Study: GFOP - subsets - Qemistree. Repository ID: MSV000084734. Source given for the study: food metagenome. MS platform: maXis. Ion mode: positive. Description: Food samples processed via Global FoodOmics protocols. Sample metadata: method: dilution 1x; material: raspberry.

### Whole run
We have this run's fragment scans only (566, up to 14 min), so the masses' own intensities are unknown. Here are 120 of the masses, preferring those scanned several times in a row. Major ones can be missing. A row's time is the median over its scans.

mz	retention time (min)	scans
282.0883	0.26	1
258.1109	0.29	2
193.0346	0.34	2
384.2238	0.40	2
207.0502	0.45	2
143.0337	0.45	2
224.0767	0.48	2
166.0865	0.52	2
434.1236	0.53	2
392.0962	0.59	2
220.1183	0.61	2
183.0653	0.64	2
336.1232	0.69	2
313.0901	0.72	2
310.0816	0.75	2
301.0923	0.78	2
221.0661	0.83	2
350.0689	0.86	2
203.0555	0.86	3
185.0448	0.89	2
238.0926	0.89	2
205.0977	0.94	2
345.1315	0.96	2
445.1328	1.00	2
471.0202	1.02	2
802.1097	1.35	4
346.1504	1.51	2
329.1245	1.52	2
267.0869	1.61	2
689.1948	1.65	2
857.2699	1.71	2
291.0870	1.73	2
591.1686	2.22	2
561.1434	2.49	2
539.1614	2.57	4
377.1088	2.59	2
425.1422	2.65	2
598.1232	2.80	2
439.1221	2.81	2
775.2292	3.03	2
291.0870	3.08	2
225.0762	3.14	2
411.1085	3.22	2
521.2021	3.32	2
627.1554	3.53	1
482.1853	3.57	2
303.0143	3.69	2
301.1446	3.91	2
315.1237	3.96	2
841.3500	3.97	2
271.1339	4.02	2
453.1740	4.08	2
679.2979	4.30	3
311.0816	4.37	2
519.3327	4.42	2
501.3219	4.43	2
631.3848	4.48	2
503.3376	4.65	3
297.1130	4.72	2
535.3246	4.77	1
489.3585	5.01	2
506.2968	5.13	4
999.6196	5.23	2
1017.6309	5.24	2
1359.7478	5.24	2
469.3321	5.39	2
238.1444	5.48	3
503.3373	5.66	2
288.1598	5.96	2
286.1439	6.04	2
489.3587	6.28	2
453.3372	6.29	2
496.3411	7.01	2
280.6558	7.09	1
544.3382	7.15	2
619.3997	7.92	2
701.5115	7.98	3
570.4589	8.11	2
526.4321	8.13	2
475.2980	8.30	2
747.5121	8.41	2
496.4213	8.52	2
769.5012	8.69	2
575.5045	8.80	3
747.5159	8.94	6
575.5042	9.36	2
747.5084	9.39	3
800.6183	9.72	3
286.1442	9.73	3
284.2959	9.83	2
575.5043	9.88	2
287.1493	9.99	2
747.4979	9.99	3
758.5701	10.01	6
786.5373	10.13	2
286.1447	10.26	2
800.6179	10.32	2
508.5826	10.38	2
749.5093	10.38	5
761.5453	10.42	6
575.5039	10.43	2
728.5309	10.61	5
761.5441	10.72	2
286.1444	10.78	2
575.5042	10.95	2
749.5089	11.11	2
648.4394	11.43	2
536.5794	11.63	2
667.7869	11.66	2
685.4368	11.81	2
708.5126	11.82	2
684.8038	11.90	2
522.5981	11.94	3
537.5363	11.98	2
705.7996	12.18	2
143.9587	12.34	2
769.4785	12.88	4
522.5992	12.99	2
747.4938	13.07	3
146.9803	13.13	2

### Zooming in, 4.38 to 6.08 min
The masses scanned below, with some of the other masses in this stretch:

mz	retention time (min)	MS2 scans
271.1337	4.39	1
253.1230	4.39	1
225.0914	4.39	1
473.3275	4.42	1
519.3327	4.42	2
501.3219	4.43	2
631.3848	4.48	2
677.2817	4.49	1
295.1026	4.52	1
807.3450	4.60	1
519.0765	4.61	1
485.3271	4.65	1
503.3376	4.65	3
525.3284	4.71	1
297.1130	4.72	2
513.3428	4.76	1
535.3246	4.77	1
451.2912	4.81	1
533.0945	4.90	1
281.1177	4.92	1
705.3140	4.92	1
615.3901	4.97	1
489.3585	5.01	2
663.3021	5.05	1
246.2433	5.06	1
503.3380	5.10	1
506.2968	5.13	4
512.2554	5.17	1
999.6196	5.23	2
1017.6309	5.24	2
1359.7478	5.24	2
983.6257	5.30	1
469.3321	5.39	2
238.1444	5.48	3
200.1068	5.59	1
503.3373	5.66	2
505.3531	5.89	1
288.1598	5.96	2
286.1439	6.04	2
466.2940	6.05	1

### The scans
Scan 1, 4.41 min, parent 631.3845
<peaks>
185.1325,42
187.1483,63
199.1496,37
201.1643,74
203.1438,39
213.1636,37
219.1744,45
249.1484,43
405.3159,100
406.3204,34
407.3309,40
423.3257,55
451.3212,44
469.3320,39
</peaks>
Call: Fragment formulas: 405.3159 C29H41O+, 201.1643 C15H21+. Ion formula C36H55O9+; adduct and structure open. (p = 0.97)

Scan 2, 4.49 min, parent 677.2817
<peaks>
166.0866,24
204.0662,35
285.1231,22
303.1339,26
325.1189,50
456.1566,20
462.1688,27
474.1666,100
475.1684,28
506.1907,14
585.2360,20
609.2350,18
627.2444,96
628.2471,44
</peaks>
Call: Fragment formulas: 627.2444 C34H35N4O8+, 474.1666 C26H24N3O6+, 325.1189 C18H17N2O4+. Ion C35H41N4O10+, likely [M+H]+ of C35H40N4O10; structure open. (p = 0.99). Likely class: Tetrapyrroles and derivatives.
Chance of each structure for C35H40N4O10 [M+H]+:
Ep-PxB-3, COC(=O)C1C(=O)c2c([nH]c(Cc3[nH]c(C=O)c(C)c3CCO)c2C)C1c1[nH]c(C=C2NC(=O)C(C(O)CO)=C2C)c(C)c1CCC(=O)O (in silico), p=0.11
not listed, p=0.89

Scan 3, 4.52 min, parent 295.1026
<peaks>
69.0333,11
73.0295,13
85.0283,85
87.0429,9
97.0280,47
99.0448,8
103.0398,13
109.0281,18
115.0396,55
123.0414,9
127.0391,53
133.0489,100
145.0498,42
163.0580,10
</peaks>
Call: Assigned product ions: 133.0489 C5H9O4+, 85.0283 C4H5O2+. Ion formula C11H19O9+; adduct and structure open. (p = 1.00)

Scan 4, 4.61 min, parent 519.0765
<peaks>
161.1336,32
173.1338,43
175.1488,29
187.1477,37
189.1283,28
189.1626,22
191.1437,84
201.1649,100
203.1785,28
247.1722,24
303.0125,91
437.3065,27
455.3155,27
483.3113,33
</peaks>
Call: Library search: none. No confident formula.

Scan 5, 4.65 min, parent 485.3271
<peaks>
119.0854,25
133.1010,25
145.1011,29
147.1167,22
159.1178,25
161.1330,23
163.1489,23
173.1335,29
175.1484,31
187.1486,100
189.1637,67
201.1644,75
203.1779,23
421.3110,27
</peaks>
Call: Fragments: 201.1644 C15H21+, 187.1486 C14H19+. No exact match. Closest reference: arjunic acid, CC1(C)CCC2(C(=O)O)CCC3(C)C(=CCC4C5(C)CC(O)C(O)C(C)(C)C5CCC43C)C2C1O ([M+H-H2O]+ 471.3469), shifted by +13.9793 (+O -H2). (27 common, 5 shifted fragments) That gives C30H45O5+. The link is tentative.

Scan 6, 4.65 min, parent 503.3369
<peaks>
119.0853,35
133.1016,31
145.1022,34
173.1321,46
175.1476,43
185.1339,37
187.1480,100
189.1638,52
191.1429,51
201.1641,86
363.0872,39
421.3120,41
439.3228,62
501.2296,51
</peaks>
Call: Fragment formulas: 201.1641 C15H21+, 191.1429 C13H19O+, 189.1638 C14H21+, 187.1480 C14H19+. Ion C30H47O6+, likely [M+H]+ of C30H46O6; structure open. (p = 0.89)

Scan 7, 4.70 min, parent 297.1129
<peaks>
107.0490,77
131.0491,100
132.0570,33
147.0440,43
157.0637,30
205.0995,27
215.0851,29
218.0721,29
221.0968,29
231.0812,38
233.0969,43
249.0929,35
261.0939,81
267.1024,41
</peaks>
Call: Peaks explained: 233.0969 C17H13O+, 147.0440 C9H7O2+, 131.0491 C9H7O+, 107.0490 C7H7O+. Ion formula C18H17O4+; adduct and structure open. (p = 1.00)

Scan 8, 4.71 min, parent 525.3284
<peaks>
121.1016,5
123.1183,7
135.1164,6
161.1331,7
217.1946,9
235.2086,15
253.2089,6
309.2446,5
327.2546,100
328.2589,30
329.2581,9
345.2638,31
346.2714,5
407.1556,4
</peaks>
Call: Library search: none. No confident formula. Mass differences fit C6H12O6 to 345.2638. Low-mass fragments fit 161.1331 C12H17+, 135.1164 C10H15+, 121.1016 C9H13+.

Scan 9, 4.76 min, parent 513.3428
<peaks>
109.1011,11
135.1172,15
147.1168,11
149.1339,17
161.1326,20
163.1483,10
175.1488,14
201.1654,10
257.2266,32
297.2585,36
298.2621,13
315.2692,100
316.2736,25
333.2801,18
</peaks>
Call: Fragment formulas: 333.2801 C22H37O2+, 315.2692 C22H35O+, 257.2266 C19H29+, 175.1488 C13H19+, 161.1326 C12H17+, 135.1172 C10H15+. Ion C28H49O8+, likely [M+H]+ of C28H48O8; structure open. (p = 0.95).
Chance of each structure for C28H48O8 [M+H]+:
CC1(COC2OC(CO)C(O)C(O)C2O)C(O)CCC2(C)C1CCC1(C)C2CCC2C(O)CCC21C, p=0.36
not listed, p=0.64

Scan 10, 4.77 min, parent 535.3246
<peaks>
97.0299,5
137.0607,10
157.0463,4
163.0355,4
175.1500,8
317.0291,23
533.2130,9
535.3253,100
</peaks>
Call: Appears at about the same time as scan 9, and together they fit one molecule, C28H48O8, as [M+H]+ there and [M+Na]+ here. That would make the ion C28H48NaO8+.

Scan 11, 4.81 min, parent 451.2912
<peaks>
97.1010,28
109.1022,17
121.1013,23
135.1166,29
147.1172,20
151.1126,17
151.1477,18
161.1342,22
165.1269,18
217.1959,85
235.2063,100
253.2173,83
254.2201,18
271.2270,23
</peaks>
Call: Fragment formulas: 235.2063 C16H27O+, 217.1959 C16H25+, 135.1166 C10H15+, 97.1010 C7H13+. Ion C22H43O9+, likely [M+H]+ of C22H42O9; structure open. (p = 0.98)

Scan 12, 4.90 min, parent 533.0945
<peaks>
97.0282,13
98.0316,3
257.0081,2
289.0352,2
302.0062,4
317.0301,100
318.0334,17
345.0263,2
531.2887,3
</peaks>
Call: Assigned ions: 317.0301 C15H9O8+, 97.0282 C5H5O2+. Ion C24H21O14+, likely [M+H]+ of C24H20O14; structure open. (p = 0.96). Likely class: Tannins.
Chance of each structure for C24H20O14 [M+H]+:
COc1c(O)cc2c(=O)oc3c(O)c(OC4OCC(OC(C)=O)C(OC(C)=O)C4O)cc4c(=O)oc1c2c34 (in silico), p=0.12
COc1cc2c(=O)oc3c(OC4OCC(OC(C)=O)C(OC(C)=O)C4O)c(O)cc4c(=O)oc(c1O)c2c34 (in silico), p=0.05
COc1c(OC2OCC(OC(C)=O)C(OC(C)=O)C2O)cc2c(=O)oc3c(O)c(O)cc4c(=O)oc1c2c34 (in silico), p=0.04
not listed, p=0.79

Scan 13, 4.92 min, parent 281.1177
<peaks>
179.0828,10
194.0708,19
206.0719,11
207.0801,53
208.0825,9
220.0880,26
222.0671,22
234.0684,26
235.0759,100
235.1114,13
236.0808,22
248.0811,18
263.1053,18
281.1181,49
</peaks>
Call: Assigned ions: 235.1114 C17H15O+, 235.0759 C16H11O2+, 207.0801 C15H11O+. Ion formula C18H17O3+; adduct and structure open. (p = 0.99)

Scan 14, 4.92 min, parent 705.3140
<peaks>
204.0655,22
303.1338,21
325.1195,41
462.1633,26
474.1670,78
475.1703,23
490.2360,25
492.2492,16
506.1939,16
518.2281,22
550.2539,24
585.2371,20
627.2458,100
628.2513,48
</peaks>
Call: Assigned ions: 627.2458 C34H35N4O8+, 474.1670 C26H24N3O6+, 325.1195 C18H17N2O4+. Ion C37H45N4O10+, likely [M+H]+ of C37H44N4O10; structure open. (p = 0.83).
Chance of each structure for C37H44N4O10 [M+H]+:
COC(=O)C1C(=O)c2c([nH]c(Cc3[nH]c(C=O)c(C)c3CCO)c2C)C1c1[nH]c(CC2NC(=O)C(CCOC(C)=O)=C2C)c(C)c1CCC(=O)O (in silico), p=0.11
not listed, p=0.89

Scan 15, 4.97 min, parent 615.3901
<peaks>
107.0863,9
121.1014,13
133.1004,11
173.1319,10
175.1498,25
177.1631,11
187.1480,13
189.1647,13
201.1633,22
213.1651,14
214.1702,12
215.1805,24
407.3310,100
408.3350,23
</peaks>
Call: Fragments: 407.3310 C29H43O+, 201.1633 C15H21+, 189.1647 C14H21+, 187.1480 C14H19+. Ion formula C36H55O8+; adduct and structure open. (p = 0.96)

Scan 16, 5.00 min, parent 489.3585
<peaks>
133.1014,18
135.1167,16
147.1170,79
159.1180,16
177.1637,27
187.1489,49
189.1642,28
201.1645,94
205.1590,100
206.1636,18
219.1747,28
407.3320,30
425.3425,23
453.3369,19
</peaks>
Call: Assigned product ions: 407.3320 C29H43O+, 205.1590 C14H21O+, 201.1645 C15H21+, 189.1642 C14H21+, 187.1489 C14H19+, 147.1170 C11H15+. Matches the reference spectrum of euscaphic acid. Formula C30H48O5, ion [M+H]+, structure CC1CCC2(C(=O)O)CCC3(C)C(=CCC4C5(C)CC(O)C(O)C(C)(C)C5CCC43C)C2C1(C)O. Could also be arjunic acid (CC1(C)CCC2(C(=O)O)CCC3(C)C(=CCC4C5(C)CC(O)C(O)C(C)(C)C5CCC43C)C2C1O).

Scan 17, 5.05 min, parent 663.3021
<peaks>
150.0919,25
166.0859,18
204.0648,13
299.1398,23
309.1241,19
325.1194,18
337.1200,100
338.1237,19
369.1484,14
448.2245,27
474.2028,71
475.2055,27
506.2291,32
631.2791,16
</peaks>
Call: Ion C35H43N4O9+, likely [M+H]+ of C35H42N4O9; structure open. (p = 0.85). Likely class: Tetrapyrroles and derivatives. This scan alone may not settle the call.
Chance of each structure for C35H42N4O9 [M+H]+:
CCc1c(Cc2[nH]c3c(c2C)C(=O)C(C(=O)OC)C3c2[nH]c(CC3NC(=O)C(C(O)CO)=C3C)c(C)c2CCC(=O)O)[nH]c(C=O)c1C (in silico), p=0.05
COC(=O)C1C(=O)c2c([nH]c(Cc3[nH]c(C=O)c(C)c3CCO)c2C)C1c1[nH]c(CC2NC(=O)C(CCO)=C2C)c(C)c1CCC(=O)O (in silico), p=0.04
CC(=O)CCc1c(C2c3[nH]c(Cc4[nH]c(C=O)c(C)c4CCO)c(C)c3C(=O)C2C(=O)O)[nH]c(CC2NC(=O)C(C(O)CO)=C2C)c1C, p=0.03
not listed, p=0.88

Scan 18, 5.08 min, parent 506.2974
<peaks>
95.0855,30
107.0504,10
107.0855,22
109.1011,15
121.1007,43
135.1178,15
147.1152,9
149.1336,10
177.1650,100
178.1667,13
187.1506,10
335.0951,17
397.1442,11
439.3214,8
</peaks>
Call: Fragments: 135.1178 C10H15+, 121.1007 C9H13+, 109.1011 C8H13+, 107.0855 C8H11+, 95.0855 C7H11+. Ion C24H44NO10+, likely [M+NH4]+ of C24H40O10; structure open.

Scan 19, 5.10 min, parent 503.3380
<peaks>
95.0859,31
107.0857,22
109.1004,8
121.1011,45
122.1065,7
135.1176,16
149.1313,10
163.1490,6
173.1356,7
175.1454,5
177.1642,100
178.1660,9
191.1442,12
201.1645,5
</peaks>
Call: Fragment formulas: 177.1642 C13H21+, 121.1011 C9H13+, 107.0857 C8H11+, 95.0859 C7H11+. Ion formula C30H47O6+; adduct and structure open. (p = 0.95)

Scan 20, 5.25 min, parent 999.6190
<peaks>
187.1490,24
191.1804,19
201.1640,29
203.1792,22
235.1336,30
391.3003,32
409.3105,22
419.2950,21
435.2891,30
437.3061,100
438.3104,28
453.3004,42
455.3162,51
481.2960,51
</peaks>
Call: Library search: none. No confident formula.

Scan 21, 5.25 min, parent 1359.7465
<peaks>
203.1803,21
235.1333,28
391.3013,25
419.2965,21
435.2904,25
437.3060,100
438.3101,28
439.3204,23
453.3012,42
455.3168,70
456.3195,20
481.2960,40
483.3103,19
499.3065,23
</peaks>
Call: Fragments: 481.2960 C30H41O5+, 455.3168 C29H43O4+, 453.3012 C29H41O4+, 437.3060 C29H41O3+. Likely Coreanoside F1, CC1CCC2(C(=O)OC3OC(CO)C(O)C(O)C3O)CCC3(C)C(=CCC4C5(C)CC(O)C(O)C(C)(C(=O)OC6C(O)CC7(C)C(CCC8(C)C7CC=C7C9C(C(=O)OC%10OC(CO)C(O)C(O)C%10O)(CCC(C)C9(C)O)CCC78C)C6(CO)C(=O)O)C5CCC43C)C2C1(C)O or a close isomer (C72H110O24, [M+H]+). (p = 0.85).
Chance of each structure for C72H110O24 [M+H]+:
Coreanoside F1, CC1CCC2(C(=O)OC3OC(CO)C(O)C(O)C3O)CCC3(C)C(=CCC4C5(C)CC(O)C(O)C(C)(C(=O)OC6C(O)CC7(C)C(CCC8(C)C7CC=C7C9C(C(=O)OC%10OC(CO)C(O)C(O)C%10O)(CCC(C)C9(C)O)CCC78C)C6(CO)C(=O)O)C5CCC43C)C2C1(C)O, p=0.27
CC1(C)CCC2(C(=O)OC3OC(CO)C(O)C(O)C3O)CCC3(C)C(=CCC4C5(C)CC(O)C(O)C(C)(C(=O)OC6C(O)CC7(C)C(CCC8(C)C7CC=C7C9C(O)C(C)(C)CCC9(C(=O)OC9OC(CO)C(O)C(O)C9O)CCC78C)C6(CO)C(=O)O)C5CCC43C)C2C1O, p=0.07
not listed, p=0.66

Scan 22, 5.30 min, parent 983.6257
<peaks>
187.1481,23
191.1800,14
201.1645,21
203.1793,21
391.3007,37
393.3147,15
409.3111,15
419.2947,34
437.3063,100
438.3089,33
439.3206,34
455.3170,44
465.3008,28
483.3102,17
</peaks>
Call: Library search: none. No confident formula.

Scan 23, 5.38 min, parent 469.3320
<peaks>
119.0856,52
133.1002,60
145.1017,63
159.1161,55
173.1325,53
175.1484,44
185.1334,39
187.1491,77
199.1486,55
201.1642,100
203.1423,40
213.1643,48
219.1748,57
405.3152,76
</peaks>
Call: Assigned product ions: 405.3152 C29H41O+, 201.1642 C15H21+, 187.1491 C14H19+, 145.1017 C11H13+. Ion formula C30H45O4+; adduct and structure open. (p = 1.00) Likely class: Prenol lipids.

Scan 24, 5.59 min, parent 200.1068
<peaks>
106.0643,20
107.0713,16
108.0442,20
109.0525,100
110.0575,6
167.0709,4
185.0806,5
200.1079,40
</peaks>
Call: Ion C13H14NO+, likely [M+H]+ of C13H13NO; structure open. This scan alone may not settle the call. (p = 0.78)

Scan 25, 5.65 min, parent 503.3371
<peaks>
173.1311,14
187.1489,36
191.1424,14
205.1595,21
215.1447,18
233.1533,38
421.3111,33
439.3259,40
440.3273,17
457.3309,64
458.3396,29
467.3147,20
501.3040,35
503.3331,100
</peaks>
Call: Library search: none. No confident formula. Mass differences fit 2 H2O to 467.3147, CH2O2 to 457.3309.

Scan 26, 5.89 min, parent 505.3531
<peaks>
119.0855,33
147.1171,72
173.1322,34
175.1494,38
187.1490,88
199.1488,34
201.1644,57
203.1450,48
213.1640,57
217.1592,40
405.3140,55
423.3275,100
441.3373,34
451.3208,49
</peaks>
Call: Peaks explained: 201.1644 C15H21+, 187.1490 C14H19+, 147.1171 C11H15+. Ion formula C30H49O6+; adduct and structure open. (p = 1.00) Likely class: Prenol lipids.

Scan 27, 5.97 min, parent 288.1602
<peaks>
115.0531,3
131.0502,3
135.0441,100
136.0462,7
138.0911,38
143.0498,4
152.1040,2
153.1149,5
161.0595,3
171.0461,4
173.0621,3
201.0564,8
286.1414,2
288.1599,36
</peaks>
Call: C17H21NO3, seen as [M+H]+. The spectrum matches Piperanine, O=C(C=CCCc1ccc2c(c1)OCO2)N1CCCCC1 (MSI level 2). Belongs to Organoheterocyclic compounds / Benzodioxoles.

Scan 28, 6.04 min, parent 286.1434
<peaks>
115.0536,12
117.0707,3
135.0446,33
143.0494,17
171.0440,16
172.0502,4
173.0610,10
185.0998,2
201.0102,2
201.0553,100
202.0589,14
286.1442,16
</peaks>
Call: The precursor loses C5H11N (piperidine) to 201.0553. Level 2: Piperine | C17H19NO3 | [M+H]+ | O=C(C=CC=Cc1ccc2c(c1)OCO2)N1CCCCC1

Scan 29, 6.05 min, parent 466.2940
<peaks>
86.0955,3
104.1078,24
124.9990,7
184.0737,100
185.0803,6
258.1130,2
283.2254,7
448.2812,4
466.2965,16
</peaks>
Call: Fragments: 448.2812 C22H43NO6P+, 185.0803 C9H13O4+, 184.0737 C5H15NO4P+, 124.9990 C2H6O4P+, 104.1078 C5H14NO+. [M+H]+ of LPC 14:1, C22H44NO7P (rule-based lipid annotation).

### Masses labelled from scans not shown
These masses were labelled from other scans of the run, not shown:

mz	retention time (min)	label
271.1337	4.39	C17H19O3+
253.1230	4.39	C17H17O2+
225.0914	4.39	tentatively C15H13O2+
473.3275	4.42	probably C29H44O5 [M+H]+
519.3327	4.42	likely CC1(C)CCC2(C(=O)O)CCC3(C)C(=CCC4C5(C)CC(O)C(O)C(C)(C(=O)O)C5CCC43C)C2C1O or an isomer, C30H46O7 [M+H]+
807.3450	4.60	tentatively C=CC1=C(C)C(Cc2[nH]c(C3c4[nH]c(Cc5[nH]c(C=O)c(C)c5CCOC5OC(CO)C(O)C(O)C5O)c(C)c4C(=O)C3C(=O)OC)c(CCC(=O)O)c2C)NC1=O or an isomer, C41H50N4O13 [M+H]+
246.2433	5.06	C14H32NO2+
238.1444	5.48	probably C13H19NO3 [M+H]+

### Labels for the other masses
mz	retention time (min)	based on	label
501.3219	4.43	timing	probably [M+H-H2O]+ of the molecule that gives 519.3327 (C30H46O7)
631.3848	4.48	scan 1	C36H55O9+
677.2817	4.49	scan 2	probably C35H40N4O10 [M+H]+
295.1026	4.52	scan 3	C11H19O9+
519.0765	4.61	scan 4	unassigned
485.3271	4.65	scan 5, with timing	probably [M+H-H2O]+ of the molecule that gives 503.3376 (C30H46O6)
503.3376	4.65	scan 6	probably C30H46O6 [M+H]+
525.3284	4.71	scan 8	unassigned
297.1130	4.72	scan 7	C18H17O4+
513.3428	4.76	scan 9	probably C28H48O8 [M+H]+
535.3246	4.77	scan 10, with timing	probably [M+Na]+ of the molecule that gives 513.3428 (C28H48O8)
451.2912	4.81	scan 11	probably C22H42O9 [M+H]+
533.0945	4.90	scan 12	probably C24H20O14 [M+H]+
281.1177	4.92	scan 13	C18H17O3+
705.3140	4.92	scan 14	probably C37H44N4O10 [M+H]+
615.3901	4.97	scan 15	C36H55O8+
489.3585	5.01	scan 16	putatively euscaphic acid or an isomer, C30H48O5 [M+H]+
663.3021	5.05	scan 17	probably C35H42N4O9 [M+H]+
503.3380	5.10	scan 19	C30H47O6+
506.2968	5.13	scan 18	probably C24H40O10 [M+NH4]+
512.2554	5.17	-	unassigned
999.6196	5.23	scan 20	unassigned
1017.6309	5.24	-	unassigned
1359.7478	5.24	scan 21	likely Coreanoside F1 or an isomer, C72H110O24 [M+H]+
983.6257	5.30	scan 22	unassigned
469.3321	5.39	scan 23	C30H45O4+
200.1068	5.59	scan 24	probably C13H13NO [M+H]+
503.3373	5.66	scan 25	unassigned
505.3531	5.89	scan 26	C30H49O6+
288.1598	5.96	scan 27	putatively Piperanine, C17H21NO3 [M+H]+
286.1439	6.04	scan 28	putatively Piperine, C17H19NO3 [M+H]+
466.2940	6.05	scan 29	LPC 14:1, C22H44NO7P [M+H]+

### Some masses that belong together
- At 4.42 min, 2 masses probably come from one molecule, likely CC1(C)CCC2(C(=O)O)CCC3(C)C(=CCC4C5(C)CC(O)C(O)C(C)(C(=O)O)C5CCC43C)C2C1O or an isomer (C30H46O7): 519.3327 [M+H]+ and 501.3219 [M+H-H2O]+.
- At 4.65 min, 2 masses probably come from one molecule, C30H46O6: 503.3376 [M+H]+ and 485.3271 [M+H-H2O]+.
- At 4.76 min, 2 masses probably come from one molecule, C28H48O8: 513.3428 [M+H]+ and 535.3246 [M+Na]+.